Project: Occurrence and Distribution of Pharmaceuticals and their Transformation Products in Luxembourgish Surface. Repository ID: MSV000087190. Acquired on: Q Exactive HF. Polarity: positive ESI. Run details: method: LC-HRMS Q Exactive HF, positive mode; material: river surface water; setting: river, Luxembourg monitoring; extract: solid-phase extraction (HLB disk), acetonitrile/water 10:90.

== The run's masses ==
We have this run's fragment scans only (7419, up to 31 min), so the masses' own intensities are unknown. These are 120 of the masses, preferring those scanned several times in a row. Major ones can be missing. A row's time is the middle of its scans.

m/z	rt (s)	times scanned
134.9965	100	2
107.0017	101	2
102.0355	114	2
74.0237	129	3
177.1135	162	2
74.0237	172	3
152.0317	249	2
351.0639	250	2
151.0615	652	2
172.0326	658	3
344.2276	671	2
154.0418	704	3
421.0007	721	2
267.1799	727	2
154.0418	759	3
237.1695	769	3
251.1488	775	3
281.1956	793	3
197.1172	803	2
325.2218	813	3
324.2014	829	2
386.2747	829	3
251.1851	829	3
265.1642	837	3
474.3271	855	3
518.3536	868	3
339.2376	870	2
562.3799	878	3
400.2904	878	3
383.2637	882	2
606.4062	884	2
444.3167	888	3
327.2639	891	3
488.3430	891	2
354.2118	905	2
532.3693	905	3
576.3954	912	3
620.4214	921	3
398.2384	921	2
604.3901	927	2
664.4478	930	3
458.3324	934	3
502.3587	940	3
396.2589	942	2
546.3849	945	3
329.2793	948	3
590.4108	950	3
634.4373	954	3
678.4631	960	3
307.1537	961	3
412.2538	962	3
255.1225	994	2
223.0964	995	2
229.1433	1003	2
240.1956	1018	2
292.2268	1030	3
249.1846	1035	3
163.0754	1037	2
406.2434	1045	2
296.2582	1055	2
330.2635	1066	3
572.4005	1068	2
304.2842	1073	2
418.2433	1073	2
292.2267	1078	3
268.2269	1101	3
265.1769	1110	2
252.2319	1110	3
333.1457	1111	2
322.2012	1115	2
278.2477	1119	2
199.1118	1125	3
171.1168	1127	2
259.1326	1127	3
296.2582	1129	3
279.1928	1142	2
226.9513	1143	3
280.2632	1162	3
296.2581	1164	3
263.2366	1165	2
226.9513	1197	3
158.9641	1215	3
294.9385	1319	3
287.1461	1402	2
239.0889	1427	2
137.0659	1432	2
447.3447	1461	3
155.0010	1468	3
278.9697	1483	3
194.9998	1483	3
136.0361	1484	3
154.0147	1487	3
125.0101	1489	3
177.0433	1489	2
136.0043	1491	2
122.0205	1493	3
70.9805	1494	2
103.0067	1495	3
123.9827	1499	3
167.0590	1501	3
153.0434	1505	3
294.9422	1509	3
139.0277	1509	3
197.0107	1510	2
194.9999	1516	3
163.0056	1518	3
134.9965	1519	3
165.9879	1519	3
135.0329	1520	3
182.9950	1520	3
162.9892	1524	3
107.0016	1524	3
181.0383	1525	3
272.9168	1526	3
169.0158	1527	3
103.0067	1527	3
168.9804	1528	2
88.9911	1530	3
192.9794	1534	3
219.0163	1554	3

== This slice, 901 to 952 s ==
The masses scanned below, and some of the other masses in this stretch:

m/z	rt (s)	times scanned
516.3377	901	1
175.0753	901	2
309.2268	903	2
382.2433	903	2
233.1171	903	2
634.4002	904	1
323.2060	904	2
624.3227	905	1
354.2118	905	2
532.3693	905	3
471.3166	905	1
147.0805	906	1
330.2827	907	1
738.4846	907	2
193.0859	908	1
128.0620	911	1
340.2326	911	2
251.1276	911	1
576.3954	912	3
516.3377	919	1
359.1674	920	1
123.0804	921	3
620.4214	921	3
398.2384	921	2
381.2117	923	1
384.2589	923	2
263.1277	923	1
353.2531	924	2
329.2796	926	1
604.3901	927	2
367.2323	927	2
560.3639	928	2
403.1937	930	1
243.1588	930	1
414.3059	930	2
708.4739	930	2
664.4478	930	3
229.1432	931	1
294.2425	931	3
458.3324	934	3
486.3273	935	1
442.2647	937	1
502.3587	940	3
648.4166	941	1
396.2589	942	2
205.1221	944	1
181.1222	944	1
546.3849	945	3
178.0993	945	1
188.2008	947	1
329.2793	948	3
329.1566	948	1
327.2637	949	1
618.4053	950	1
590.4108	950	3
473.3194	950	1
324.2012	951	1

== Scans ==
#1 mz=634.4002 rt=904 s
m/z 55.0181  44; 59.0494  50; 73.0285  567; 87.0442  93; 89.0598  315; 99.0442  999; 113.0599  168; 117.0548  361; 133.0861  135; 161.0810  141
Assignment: Small ions: 117.0548 C5H9O3+, 89.0598 C4H9O2+, 87.0442 C4H7O2+, 73.0285 C3H5O2+, 59.0494 C3H7O+.

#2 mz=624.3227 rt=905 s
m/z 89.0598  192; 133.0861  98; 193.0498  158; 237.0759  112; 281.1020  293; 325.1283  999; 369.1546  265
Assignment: Ion C28H50NO14+, likely [M+NH4]+ of C28H46O14; structure open. (p = 0.91). Class: Benzene and substituted derivatives.
Peak assignments: 325.1283: C16H21O7+; 281.1020: C14H17O6+; 237.0759: C12H13O5+; 193.0498: C10H9O4+; 133.0861: C6H13O3+; 89.0598: C4H9O2+

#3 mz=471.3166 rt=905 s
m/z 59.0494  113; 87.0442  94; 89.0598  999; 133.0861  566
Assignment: Composition C22H47O10+; not identified further. (p = 0.95). Class: Organooxygen compounds.
Peak assignments: 133.0861: C6H13O3+; 89.0598: C4H9O2+; 87.0442: C4H7O2+; 59.0494: C3H7O+

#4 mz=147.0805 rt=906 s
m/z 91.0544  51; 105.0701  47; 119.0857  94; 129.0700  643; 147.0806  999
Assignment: Composition C10H11O+; not identified further. (p = 0.92).
Peak assignments: 147.0806: C10H11O+ (precursor); 129.0700: C10H9+ (H2O lost); 119.0857: C9H11+ (CO lost); 105.0701: C8H9+ (C2H2O lost); 91.0544: C7H7+ (C3H4O lost)

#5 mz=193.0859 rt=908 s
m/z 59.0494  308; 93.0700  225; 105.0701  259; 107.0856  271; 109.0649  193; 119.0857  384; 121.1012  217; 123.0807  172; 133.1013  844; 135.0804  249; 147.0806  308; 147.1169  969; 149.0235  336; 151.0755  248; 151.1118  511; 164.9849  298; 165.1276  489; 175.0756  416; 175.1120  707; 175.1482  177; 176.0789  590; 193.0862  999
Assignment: Ion C11H13O3+, likely [M+H]+ of C11H12O3; structure open. (p = 0.78).
Peak assignments: 193.0862: C11H13O3+ (precursor); 175.0756: C11H11O2+ (H2O lost); 151.0755: C9H11O2+ (C2H2O lost); 149.0235: C8H5O3+ (C3H8 lost); 147.0806: C10H11O+ (CH2O2 lost); 135.0804: C9H11O+ (C2H2O2 lost); 123.0807: C8H11O+ (C3H2O2 lost); 121.1012: C9H13+ (C2O3 lost); 119.0857: C9H11+ (C2H2O3 lost); 109.0649: C7H9O+ (C4H4O2 lost); 107.0856: C8H11+ (C3H2O3 lost); 105.0701: C8H9+ (C3H4O3 lost); 93.0700: C7H9+; 59.0494: C3H7O+

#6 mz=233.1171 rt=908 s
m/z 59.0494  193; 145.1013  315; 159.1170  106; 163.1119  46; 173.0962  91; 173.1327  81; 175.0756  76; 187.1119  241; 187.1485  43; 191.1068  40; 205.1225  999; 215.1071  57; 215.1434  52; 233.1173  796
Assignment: Composition C14H17O3+; not identified further. (p = 1.00).
Peak assignments: 233.1173: C14H17O3+ (precursor); 215.1071: C14H15O2+ (H2O lost); 205.1225: C13H17O2+ (CO lost); 191.1068: C12H15O2+ (C2H2O lost); 187.1119: C13H15O+ (CH2O2 lost); 175.0756: C11H11O2+ (C3H6O lost); 173.0962: C12H13O+ (C2H4O2 lost); 163.1119: C11H15O+ (C3H2O2 lost); 159.1170: C12H15+ (C2H2O3 lost); 145.1013: C11H13+ (C3H4O3 lost); 59.0494: C3H7O+

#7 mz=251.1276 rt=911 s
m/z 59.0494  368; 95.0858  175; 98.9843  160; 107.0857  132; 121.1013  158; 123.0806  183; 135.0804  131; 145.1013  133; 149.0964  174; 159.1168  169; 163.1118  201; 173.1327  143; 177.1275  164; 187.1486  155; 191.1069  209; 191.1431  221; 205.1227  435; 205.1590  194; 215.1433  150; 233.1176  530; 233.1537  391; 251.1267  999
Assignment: Ion C14H19O4+, likely [M+H]+ of C14H18O4; structure open. (p = 0.84).
Peak assignments: 251.1267: C14H19O4+ (precursor); 233.1176: C14H17O3+ (H2O lost); 205.1227: C13H17O2+ (CH2O2 lost); 191.1069: C12H15O2+ (C2H4O2 lost); 177.1275: C12H17O+ (C2H2O3 lost); 173.1327: C13H17+ (CH2O4 lost); 163.1118: C11H15O+ (C3H4O3 lost); 159.1168: C12H15+ (C2H4O4 lost); 149.0964: C10H13O+; 145.1013: C11H13+; 135.0804: C9H11O+; 123.0806: C8H11O+; 121.1013: C9H13+; 107.0857: C8H11+; 95.0858: C7H11+; 59.0494: C3H7O+

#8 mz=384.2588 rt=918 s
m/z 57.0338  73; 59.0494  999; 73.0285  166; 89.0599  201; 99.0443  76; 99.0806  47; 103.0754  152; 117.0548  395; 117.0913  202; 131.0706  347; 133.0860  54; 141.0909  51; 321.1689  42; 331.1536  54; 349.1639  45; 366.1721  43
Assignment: Ion C17H38NO8+, likely [M+NH4]+ of C17H34O8; structure open. (p = 0.95).
Peak assignments: 141.0909: C8H13O2+; 133.0860: C6H13O3+; 131.0706: C6H11O3+; 117.0913: C6H13O2+; 117.0548: C5H9O3+; 103.0754: C5H11O2+; 99.0806: C6H11O+; 99.0443: C5H7O2+; 89.0599: C4H9O2+; 73.0285: C3H5O2+; 59.0494: C3H7O+; 57.0338: C3H5O+

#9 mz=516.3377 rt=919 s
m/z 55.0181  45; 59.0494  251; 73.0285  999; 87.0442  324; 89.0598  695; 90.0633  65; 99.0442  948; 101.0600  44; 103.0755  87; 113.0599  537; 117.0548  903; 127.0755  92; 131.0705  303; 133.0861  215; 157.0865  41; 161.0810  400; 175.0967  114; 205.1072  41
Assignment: Ion C23H50NO11+, likely [M+NH4]+ of C23H46O11; structure open. (p = 0.99). Class: Carboxylic acids and derivatives.
Possible structures for C23H46O11 [M+NH4]+ (probability): CC(C)(C)OC(=O)CCOCCOCCOCCOCCOCCOCCOCCOCCO: 26%; none of these: 74%
Peak assignments: 205.1072: C9H17O5+; 175.0967: C8H15O4+; 161.0810: C7H13O4+; 157.0865: C8H13O3+; 133.0861: C6H13O3+; 131.0705: C6H11O3+; 127.0755: C7H11O2+; 117.0548: C5H9O3+; 113.0599: C6H9O2+; 103.0755: C5H11O2+; 101.0600: C5H9O2+; 99.0442: C5H7O2+; 89.0598: C4H9O2+; 87.0442: C4H7O2+; 73.0285: C3H5O2+; 59.0494: C3H7O+; 55.0181: C3H3O+

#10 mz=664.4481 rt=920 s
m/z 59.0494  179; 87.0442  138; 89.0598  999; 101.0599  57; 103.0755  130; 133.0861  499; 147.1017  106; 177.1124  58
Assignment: Ion C30H66NO14+, likely [M+NH4]+ of C30H62O14; structure open. (p = 0.97). Class: Organooxygen compounds.
Peak assignments: 177.1124: C8H17O4+; 147.1017: C7H15O3+; 133.0861: C6H13O3+; 103.0755: C5H11O2+; 101.0599: C5H9O2+; 89.0598: C4H9O2+; 87.0442: C4H7O2+; 59.0494: C3H7O+

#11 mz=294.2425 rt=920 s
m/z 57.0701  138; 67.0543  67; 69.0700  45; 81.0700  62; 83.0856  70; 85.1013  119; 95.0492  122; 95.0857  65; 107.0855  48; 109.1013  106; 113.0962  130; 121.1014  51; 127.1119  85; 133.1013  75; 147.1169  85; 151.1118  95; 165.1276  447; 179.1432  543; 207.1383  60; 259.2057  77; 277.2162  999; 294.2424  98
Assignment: Composition C18H32NO2+; not identified further. (p = 1.00).
Peak assignments: 294.2424: C18H32NO2+ (precursor); 277.2162: C18H29O2+ (NH3 lost); 259.2057: C18H27O+ (H2O + NH3 lost); 207.1383: C13H19O2+ (C5H13N lost); 179.1432: C12H19O+; 165.1276: C11H17O+; 151.1118: C10H15O+; 147.1169: C11H15+; 133.1013: C10H13+; 127.1119: C8H15O+; 121.1014: C9H13+; 113.0962: C7H13O+; 109.1013: C8H13+; 107.0855: C8H11+; 95.0857: C7H11+; 95.0492: C6H7O+; 85.1013: C6H13+; 83.0856: C6H11+; 81.0700: C6H9+; 69.0700: C5H9+; 67.0543: C5H7+; 57.0701: C4H9+

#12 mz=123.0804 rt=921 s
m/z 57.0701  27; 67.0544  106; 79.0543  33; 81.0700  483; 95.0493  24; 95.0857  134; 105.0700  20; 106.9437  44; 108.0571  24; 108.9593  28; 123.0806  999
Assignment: Composition C8H11O+; not identified further. (p = 1.00). Class: Phenols.
Peak assignments: 123.0806: C8H11O+ (precursor); 105.0700: C8H9+ (H2O lost); 95.0857: C7H11+ (CO lost); 95.0493: C6H7O+ (C2H4 lost); 81.0700: C6H9+ (C2H2O lost); 79.0543: C6H7+ (C2H4O lost); 67.0544: C5H7+ (C3H4O lost); 57.0701: C4H9+ (C4H2O lost)

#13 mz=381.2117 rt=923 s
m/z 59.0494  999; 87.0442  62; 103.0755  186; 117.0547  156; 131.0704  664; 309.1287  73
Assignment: Ion formula probably C17H33O9+. Another ion of the same compound would help confirm this. (p = 0.72).
Peak assignments: 131.0704: C6H11O3+; 117.0547: C5H9O3+; 103.0755: C5H11O2+; 87.0442: C4H7O2+; 59.0494: C3H7O+

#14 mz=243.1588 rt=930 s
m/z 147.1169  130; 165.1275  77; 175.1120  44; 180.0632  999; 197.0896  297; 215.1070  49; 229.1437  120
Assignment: Ion formula probably C13H23O4+. Another ion of the same compound would help confirm this. Much of the strong signal is not assigned to this ion.

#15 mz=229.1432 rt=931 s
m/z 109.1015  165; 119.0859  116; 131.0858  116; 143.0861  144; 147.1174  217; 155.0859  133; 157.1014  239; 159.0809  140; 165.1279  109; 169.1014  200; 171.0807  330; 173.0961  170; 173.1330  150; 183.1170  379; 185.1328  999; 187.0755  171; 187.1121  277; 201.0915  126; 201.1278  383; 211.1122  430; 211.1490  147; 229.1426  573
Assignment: Composition C12H21O4+; not identified further. Another ion of the same compound would help confirm this.

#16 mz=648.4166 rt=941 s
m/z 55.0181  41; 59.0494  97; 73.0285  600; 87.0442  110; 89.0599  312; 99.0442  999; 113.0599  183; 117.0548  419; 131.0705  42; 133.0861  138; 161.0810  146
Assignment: Ion formula probably C29H62NO14+. (p = 0.58).
Peak assignments: 161.0810: C7H13O4+; 133.0861: C6H13O3+; 131.0705: C6H11O3+; 117.0548: C5H9O3+; 113.0599: C6H9O2+; 99.0442: C5H7O2+; 89.0599: C4H9O2+; 87.0442: C4H7O2+; 73.0285: C3H5O2+; 59.0494: C3H7O+; 55.0181: C3H3O+

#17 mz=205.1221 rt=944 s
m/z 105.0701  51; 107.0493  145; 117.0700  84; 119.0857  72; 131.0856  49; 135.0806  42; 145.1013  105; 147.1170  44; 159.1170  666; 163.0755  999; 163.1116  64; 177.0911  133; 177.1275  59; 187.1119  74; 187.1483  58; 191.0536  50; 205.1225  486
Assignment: Likely 2-Hydroxyibuprofen, CC(C(=O)O)c1ccc(CC(C)(C)O)cc1 (C13H18O3, [M+H-H2O]+). (p = 0.80). Class: Phenylpropanoic acids.
Possible structures for C13H18O3 [M+H-H2O]+ (probability): 2-Hydroxyibuprofen, CC(C(=O)O)c1ccc(CC(C)(C)O)cc1: 80%; 1-Hydroxyibuprofen, CC(C(=O)O)c1ccc(C(O)C(C)C)cc1: 3%; none of these: 17%
Peak assignments: 205.1225: C13H17O2+ (precursor); 187.1119: C13H15O+ (H2O lost); 177.1275: C12H17O+ (CO lost); 177.0911: C11H13O2+ (C2H4 lost); 163.1116: C11H15O+ (C2H2O lost); 163.0755: C10H11O2+ (C3H6 lost); 159.1170: C12H15+ (CH2O2 lost); 147.1170: C11H15+ (C2H2O2 lost); 145.1013: C11H13+ (C2H4O2 lost); 135.0806: C9H11O+ (C4H6O lost); 131.0856: C10H11+ (C3H6O2 lost); 119.0857: C9H11+ (C4H6O2 lost); 117.0700: C9H9+ (C4H8O2 lost); 107.0493: C7H7O+ (C6H10O lost); 105.0701: C8H9+

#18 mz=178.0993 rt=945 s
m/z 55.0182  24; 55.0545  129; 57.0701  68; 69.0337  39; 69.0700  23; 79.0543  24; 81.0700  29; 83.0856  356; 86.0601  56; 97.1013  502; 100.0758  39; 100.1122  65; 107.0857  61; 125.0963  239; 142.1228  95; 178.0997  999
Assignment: Ion C8H17ClNO+, likely [M+H]+ of C8H16ClNO; structure open. (p = 0.89).
Possible structures for C8H16ClNO [M+H]+ (probability): 8-chlorooctanamide, NC(=O)CCCCCCCCl: 34%; 3-chlorooctanamide, CCCCCC(Cl)CC(N)=O: 6%; none of these: 60%
Peak assignments: 178.0997: C8H17ClNO+ (precursor); 142.1228: C8H16NO+ (HCl lost); 100.1122: C6H14N+ (C2H3ClO lost); 100.0758: C5H10NO+ (C3H7Cl lost); 97.1013: C7H13+ (CH4ClNO lost); 86.0601: C4H8NO+ (C4H9Cl lost); 83.0856: C6H11+ (C2H6ClNO lost); 81.0700: C6H9+; 79.0543: C6H7+; 69.0700: C5H9+; 69.0337: C4H5O+; 57.0701: C4H9+; 55.0545: C4H7+; 55.0182: C3H3O+

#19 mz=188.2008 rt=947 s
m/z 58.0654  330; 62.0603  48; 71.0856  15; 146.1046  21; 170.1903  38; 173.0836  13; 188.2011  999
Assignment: Ion C11H26NO+, likely [M+H]+ of C11H25NO; structure open. (p = 0.86).
Peak assignments: 188.2011: C11H26NO+ (precursor); 170.1903: C11H24N+ (H2O lost); 71.0856: C5H11+; 62.0603: C2H8NO+; 58.0654: C3H8N+

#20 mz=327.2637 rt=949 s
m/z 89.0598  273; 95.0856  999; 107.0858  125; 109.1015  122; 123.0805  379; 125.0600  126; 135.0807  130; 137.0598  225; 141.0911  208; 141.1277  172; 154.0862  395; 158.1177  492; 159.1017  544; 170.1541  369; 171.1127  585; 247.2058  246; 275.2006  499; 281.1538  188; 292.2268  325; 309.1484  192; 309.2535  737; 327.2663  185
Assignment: Ion C18H35N2O3+, likely [M+H]+ of C18H34N2O3; structure open. (p = 0.85).
Peak assignments: 327.2663: C18H35N2O3+ (precursor); 309.2535: C18H33N2O2+ (H2O lost); 292.2268: C18H30NO2+ (H2O + NH3 lost); 247.2058: C17H27O+; 171.1127: C8H15N2O2+; 170.1541: C10H20NO+; 159.1017: C8H15O3+; 158.1177: C8H16NO2+; 154.0862: C8H12NO2+; 141.1277: C9H17O+; 141.0911: C8H13O2+; 137.0598: C8H9O2+; 135.0807: C9H11O+; 125.0600: C7H9O2+; 123.0805: C8H11O+; 109.1015: C8H13+; 107.0858: C8H11+; 95.0856: C7H11+

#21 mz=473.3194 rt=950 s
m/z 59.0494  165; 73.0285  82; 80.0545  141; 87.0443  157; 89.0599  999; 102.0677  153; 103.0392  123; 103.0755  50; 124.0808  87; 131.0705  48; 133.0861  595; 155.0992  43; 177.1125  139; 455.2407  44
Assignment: Small ions: 103.0392 C4H7O3+, 89.0599 C4H9O2+, 87.0443 C4H7O2+, 73.0285 C3H5O2+, 59.0494 C3H7O+.

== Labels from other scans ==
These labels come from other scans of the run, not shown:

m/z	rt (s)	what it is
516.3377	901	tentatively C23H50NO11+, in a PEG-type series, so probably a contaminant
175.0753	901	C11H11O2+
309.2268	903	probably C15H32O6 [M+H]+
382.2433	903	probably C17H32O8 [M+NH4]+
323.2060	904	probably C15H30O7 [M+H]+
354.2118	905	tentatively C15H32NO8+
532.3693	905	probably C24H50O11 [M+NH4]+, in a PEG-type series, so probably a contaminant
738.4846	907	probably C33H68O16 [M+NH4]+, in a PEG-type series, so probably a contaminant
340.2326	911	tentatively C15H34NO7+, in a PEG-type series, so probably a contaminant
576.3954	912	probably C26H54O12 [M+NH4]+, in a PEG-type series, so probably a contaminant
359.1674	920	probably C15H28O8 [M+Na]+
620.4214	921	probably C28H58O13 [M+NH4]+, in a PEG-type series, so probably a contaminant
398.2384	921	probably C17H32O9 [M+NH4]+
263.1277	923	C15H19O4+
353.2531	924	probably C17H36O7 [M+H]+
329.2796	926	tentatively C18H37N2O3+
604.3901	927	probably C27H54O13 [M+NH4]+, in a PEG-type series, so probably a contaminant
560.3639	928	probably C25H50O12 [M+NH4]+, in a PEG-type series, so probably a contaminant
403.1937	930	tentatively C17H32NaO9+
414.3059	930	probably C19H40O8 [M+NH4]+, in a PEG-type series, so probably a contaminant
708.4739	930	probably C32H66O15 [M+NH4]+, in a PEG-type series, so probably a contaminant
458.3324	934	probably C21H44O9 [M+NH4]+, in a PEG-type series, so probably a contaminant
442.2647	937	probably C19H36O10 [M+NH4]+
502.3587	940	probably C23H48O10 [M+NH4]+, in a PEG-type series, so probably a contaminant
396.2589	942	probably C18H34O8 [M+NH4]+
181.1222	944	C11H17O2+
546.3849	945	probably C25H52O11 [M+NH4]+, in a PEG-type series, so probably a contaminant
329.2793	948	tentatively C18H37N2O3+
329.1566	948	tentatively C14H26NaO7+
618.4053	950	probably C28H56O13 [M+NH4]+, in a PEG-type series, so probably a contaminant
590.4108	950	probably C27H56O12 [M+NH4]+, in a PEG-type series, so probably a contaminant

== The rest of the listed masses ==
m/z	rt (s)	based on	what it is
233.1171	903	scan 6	C14H17O3+
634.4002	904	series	likely a PEG-type polymer or detergent, in a series 44.026 Da apart in neutral mass
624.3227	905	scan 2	probably C28H46O14 [M+NH4]+, in a PEG-type series, so probably a contaminant
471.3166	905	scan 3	C22H47O10+, in a PEG-type series, so probably a contaminant
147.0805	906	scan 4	C10H11O+
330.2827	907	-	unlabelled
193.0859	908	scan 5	probably C11H12O3 [M+H]+
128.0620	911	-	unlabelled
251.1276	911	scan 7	probably C14H18O4 [M+H]+
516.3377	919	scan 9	probably C23H46O11 [M+NH4]+, in a PEG-type series, so probably a contaminant
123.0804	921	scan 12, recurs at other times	C8H11O+ (perhaps background, or a peak's tail)
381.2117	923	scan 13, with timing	probably [M+H]+ of the molecule that gives 398.2384 (C17H32O9)
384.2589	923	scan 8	probably C17H34O8 [M+NH4]+, in a PEG-type series, so probably a contaminant
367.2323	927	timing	probably [M+H]+ of the molecule that gives 384.2589 (C17H34O8), in a PEG-type series, so probably a contaminant
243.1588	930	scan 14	tentatively C13H23O4+ (the spectrum may be mixed)
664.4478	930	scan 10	probably C30H62O14 [M+NH4]+, in a PEG-type series, so probably a contaminant
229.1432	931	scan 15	probably C12H21O4+
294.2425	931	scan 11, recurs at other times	C18H32NO2+ (perhaps background, or a peak's tail)
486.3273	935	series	likely a PEG-type polymer or detergent, in a series 44.026 Da apart in neutral mass
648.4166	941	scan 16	tentatively C29H62NO14+, in a PEG-type series, so probably a contaminant
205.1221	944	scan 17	likely 2-Hydroxyibuprofen, C13H18O3 [M+H-H2O]+
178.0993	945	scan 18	probably C8H16ClNO [M+H]+
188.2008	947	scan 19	probably C11H25NO [M+H]+
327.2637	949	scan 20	probably C18H34N2O3 [M+H]+
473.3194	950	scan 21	unlabelled
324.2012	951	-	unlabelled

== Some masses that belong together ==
- At 921 s, 2 masses probably come from one molecule, C17H32O9: 398.2384 [M+NH4]+ and 381.2117 [M+H]+.
- At 923 s, 2 masses probably come from one molecule, C17H34O8, in a PEG-type series, so probably a contaminant: 384.2589 [M+NH4]+ and 367.2323 [M+H]+.